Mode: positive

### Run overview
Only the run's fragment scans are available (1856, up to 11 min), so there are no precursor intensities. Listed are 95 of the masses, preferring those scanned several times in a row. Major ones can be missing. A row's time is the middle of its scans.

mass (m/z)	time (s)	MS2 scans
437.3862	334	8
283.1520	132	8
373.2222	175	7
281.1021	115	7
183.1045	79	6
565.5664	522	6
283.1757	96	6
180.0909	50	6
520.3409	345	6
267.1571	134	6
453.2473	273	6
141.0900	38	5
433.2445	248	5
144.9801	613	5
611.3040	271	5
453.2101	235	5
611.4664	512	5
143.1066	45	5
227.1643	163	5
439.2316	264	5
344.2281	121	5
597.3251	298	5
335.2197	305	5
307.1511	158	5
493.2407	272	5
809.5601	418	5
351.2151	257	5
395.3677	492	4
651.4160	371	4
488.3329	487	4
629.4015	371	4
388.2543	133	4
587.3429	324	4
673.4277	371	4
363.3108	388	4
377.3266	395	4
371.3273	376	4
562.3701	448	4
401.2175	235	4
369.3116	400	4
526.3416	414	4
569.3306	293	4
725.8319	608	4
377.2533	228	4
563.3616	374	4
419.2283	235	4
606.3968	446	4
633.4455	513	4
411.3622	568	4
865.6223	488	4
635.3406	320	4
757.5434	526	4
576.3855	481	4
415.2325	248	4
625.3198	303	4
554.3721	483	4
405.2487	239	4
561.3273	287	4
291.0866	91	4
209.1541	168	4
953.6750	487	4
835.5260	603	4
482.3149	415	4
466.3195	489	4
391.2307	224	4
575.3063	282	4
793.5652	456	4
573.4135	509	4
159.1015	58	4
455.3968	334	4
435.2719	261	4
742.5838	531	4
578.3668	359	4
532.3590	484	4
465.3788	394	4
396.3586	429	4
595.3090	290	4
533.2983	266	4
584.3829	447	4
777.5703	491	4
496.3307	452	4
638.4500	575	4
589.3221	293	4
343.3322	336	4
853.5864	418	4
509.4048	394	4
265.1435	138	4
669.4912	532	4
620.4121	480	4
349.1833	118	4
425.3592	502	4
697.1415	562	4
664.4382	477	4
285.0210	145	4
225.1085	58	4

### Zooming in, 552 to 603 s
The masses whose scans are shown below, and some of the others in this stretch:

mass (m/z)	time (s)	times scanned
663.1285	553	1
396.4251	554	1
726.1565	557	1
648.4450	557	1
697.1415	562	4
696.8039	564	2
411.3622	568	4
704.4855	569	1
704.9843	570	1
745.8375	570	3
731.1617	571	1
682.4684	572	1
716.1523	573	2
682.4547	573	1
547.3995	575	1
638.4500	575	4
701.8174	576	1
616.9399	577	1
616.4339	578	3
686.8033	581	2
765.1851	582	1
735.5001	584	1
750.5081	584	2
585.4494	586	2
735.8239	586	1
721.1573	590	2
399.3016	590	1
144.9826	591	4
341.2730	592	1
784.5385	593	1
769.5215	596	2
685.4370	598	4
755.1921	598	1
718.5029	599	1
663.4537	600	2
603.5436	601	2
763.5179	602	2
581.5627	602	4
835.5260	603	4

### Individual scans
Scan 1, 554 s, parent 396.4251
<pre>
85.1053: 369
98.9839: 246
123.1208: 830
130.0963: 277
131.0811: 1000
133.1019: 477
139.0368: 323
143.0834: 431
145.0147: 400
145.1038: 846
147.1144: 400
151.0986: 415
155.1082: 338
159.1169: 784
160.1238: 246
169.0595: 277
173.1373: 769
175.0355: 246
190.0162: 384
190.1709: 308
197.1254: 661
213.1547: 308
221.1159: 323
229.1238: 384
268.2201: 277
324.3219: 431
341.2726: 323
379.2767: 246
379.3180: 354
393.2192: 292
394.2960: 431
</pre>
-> By mass alone: 159.1169 C12H15+, 133.1019 C10H13+, 131.0811 C5H11N2O2+.

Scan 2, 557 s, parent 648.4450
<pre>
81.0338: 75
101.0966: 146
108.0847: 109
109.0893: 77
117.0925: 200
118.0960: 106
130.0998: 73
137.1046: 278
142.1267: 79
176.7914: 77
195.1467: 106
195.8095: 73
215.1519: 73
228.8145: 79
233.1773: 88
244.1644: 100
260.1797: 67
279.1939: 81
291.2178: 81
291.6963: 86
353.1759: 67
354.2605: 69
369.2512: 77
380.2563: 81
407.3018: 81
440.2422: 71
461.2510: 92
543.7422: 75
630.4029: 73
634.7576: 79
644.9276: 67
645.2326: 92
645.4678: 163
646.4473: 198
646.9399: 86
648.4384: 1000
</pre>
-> By mass alone: 101.0966 C6H13O+, 81.0338 C5H5O+.

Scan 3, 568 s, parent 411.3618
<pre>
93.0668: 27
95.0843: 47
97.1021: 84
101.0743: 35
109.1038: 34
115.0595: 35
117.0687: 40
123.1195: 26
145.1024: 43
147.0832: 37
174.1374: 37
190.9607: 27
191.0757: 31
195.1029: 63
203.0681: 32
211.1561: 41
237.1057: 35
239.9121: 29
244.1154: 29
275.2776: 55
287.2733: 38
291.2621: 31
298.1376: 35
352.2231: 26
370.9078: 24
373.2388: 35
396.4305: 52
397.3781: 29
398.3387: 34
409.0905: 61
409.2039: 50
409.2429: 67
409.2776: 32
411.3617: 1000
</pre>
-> Best ion formula, uncertain: C29H47O+. This scan alone may not settle the call.

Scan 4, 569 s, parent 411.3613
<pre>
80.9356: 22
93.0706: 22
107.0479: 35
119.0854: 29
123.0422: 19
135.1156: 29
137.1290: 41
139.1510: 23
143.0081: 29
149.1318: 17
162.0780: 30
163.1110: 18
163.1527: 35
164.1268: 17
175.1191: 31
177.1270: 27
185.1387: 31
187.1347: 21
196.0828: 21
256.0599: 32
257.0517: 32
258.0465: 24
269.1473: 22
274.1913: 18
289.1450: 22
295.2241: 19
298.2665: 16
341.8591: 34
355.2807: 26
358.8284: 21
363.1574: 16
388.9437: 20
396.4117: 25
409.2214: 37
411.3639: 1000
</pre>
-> Best ion formula, uncertain: C29H47O+. This scan alone may not settle the call.

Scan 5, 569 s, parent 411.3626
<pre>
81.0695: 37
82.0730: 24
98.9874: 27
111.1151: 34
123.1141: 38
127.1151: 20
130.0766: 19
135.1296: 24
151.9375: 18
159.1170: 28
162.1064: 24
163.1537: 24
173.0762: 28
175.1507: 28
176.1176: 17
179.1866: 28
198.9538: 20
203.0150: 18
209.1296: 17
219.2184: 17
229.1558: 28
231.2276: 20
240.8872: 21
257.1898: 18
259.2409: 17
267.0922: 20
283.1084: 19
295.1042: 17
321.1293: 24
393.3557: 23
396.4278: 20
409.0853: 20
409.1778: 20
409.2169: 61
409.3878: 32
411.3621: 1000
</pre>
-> Best ion formula, uncertain: C29H47O+. This scan alone may not settle the call.

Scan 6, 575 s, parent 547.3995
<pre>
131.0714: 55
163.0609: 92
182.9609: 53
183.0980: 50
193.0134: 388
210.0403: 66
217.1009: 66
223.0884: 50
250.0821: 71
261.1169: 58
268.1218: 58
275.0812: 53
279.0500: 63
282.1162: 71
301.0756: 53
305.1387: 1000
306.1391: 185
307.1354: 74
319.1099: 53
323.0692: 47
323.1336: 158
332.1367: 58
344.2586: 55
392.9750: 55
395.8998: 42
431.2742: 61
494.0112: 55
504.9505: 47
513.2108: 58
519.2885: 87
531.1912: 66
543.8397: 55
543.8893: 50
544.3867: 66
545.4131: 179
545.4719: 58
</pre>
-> C33H55O6+; most likely C33H54O6 as [M+H]+. No structure assigned.
Peak assignments: 163.0609 C6H11O5+; 193.0134 C9H5O5+; 217.1009 C17H13+; 305.1387 C17H21O5+

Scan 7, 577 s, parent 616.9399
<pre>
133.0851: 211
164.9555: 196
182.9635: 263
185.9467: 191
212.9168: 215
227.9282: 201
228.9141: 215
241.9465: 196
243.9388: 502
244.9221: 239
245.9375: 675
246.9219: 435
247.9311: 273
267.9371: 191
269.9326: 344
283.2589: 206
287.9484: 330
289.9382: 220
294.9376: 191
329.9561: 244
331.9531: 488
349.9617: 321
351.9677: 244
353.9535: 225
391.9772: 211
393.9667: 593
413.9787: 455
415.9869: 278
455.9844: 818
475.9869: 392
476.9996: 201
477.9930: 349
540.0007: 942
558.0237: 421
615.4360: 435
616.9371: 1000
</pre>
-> Likely inorganic or metal-containing ion.

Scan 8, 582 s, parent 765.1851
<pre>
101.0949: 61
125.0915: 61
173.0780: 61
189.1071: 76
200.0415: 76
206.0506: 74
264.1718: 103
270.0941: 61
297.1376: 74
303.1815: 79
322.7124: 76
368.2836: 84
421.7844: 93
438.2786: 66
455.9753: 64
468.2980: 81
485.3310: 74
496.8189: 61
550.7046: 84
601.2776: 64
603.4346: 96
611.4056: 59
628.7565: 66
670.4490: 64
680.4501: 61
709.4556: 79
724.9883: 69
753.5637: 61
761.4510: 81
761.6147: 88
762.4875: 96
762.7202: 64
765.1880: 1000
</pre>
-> Best ion formula, uncertain: C32H38NaO20+. This scan alone may not settle the call.

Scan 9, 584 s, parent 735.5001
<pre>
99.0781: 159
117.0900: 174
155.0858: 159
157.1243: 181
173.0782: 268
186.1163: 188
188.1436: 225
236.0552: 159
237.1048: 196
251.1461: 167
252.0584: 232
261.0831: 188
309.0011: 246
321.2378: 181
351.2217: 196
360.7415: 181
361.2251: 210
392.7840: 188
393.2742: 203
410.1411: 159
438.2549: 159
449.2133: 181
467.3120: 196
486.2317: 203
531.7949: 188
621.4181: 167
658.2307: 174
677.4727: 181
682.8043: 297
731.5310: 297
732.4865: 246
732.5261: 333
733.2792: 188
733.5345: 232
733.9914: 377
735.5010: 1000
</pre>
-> Best ion formula, uncertain: C42H71O10+. This scan alone may not settle the call.

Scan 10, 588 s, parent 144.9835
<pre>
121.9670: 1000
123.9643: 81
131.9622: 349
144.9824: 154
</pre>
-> Likely inorganic or metal-containing ion.

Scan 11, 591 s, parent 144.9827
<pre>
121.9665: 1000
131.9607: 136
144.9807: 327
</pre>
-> Likely inorganic or metal-containing ion.

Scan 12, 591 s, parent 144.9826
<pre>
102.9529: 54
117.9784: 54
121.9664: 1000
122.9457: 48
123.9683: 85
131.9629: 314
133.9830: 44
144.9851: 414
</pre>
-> Likely inorganic or metal-containing ion.

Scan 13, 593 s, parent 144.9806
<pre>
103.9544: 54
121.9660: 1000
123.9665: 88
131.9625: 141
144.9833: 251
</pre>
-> Likely inorganic or metal-containing ion.

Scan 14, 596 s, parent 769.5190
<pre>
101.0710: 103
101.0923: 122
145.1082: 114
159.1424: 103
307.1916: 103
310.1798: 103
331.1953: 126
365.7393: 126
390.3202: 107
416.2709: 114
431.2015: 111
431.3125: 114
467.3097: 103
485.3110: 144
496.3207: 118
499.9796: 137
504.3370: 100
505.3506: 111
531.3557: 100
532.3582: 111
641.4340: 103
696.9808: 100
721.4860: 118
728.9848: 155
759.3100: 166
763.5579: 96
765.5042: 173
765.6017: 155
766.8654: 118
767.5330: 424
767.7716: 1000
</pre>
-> By mass alone: 145.1082 C5H13N4O+, 101.0710 C4H9N2O+.

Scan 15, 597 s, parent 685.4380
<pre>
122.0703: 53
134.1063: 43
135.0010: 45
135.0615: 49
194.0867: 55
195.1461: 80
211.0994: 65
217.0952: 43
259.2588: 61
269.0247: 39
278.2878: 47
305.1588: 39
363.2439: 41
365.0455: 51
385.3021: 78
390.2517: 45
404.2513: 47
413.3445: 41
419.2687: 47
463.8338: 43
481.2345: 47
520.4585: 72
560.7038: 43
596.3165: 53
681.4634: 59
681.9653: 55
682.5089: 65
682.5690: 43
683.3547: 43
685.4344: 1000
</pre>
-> Best ion formula, uncertain: C42H63NaO4P+. Another ion of the same compound would help confirm this.

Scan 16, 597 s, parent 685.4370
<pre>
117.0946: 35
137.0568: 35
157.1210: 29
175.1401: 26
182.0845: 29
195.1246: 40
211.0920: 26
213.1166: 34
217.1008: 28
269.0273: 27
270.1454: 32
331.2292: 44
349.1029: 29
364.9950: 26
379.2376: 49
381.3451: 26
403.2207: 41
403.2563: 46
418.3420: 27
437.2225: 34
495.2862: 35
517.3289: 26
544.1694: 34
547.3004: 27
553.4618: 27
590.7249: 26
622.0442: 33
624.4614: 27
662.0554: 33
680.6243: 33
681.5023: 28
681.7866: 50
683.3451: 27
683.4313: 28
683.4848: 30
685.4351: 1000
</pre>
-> Best ion formula, uncertain: C42H63NaO4P+. Another ion of the same compound would help confirm this.

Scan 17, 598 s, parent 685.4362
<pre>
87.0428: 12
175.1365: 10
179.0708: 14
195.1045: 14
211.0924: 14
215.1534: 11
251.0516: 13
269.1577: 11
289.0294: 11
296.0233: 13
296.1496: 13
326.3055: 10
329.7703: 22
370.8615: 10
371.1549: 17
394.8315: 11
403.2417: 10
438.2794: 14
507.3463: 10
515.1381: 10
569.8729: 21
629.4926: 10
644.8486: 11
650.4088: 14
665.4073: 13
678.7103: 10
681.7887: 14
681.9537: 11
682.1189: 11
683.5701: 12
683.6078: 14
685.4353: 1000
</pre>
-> Ion formula C42H63NaO4P+; adduct and structure open. Another ion of the same compound would help confirm this.

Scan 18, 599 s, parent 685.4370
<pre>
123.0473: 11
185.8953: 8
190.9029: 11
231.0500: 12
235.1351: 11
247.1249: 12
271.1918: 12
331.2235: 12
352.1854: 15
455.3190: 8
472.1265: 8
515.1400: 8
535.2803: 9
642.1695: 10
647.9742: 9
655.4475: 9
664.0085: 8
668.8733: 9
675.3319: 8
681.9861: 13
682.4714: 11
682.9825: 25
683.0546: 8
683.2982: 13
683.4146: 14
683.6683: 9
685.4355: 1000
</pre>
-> Ion formula C42H63NaO4P+; adduct and structure open. Another ion of the same compound would help confirm this.

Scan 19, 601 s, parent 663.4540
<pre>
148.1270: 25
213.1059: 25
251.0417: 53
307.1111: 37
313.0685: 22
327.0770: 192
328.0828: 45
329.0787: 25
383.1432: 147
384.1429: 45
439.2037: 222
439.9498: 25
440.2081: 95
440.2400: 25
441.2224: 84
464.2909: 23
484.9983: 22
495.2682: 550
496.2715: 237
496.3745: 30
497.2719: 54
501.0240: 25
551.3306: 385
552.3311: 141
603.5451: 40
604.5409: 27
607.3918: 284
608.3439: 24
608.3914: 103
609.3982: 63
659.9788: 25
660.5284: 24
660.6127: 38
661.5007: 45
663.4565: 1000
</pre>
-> Likely Tris(2,4-di-tert-butylphenyl)phosphate, CC(C)(C)c1ccc(OP(=O)(Oc2ccc(C(C)(C)C)cc2C(C)(C)C)Oc2ccc(C(C)(C)C)cc2C(C)(C)C)c(C(C)(C)C)c1 (C42H63O4P, [M+H]+).
Candidates for C42H63O4P [M+H]+, with the chance of each: Tris(2,4-di-tert-butylphenyl)phosphate, CC(C)(C)c1ccc(OP(=O)(Oc2ccc(C(C)(C)C)cc2C(C)(C)C)Oc2ccc(C(C)(C)C)cc2C(C)(C)C)c(C(C)(C)C)c1 (81%); other (19%)
Peak assignments: 307.1111 C23H15O+; 327.0770 C18H16O4P+; 439.2037 C26H32O4P+; 495.2682 C30H40O4P+; 551.3306 C34H48O4P+; 607.3918 C38H56O4P+ (loss of C4H8); 663.4565 C42H64O4P+ (precursor)

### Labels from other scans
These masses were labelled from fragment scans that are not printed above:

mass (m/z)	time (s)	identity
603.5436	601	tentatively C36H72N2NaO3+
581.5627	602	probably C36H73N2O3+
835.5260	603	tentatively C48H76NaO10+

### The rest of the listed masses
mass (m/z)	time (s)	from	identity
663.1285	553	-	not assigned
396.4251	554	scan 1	not assigned
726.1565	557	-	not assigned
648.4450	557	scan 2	not assigned
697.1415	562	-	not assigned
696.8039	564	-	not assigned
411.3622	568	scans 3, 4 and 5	tentatively C29H47O+
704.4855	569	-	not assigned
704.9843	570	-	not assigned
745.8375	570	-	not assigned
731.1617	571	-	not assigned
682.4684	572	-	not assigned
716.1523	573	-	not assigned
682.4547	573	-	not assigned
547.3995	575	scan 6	probably C33H54O6 [M+H]+
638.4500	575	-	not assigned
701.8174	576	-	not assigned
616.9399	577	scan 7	probably an inorganic or metal-containing ion
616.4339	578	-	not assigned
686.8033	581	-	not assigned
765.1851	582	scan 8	tentatively C32H38NaO20+
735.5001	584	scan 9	tentatively C42H71O10+
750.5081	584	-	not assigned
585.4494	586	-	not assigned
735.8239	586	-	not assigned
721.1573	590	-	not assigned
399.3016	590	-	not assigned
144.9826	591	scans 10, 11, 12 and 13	probably an inorganic or metal-containing ion
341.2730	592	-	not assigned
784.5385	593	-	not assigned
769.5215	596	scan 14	not assigned
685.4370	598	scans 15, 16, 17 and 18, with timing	probably [M+Na]+ of the molecule that gives 663.4537 (likely Tris(2,4-di-tert-butylphenyl)phosphate), usually a lab contaminant
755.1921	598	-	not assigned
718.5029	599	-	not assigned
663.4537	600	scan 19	likely Tris(2,4-di-tert-butylphenyl)phosphate, C42H63O4P [M+H]+, usually a lab contaminant
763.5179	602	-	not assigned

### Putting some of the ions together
- At 600 s, 2 masses probably come from one molecule, likely Tris(2,4-di-tert-butylphenyl)phosphate (C42H63O4P), usually a lab contaminant: 663.4537 [M+H]+ and 685.4370 [M+Na]+.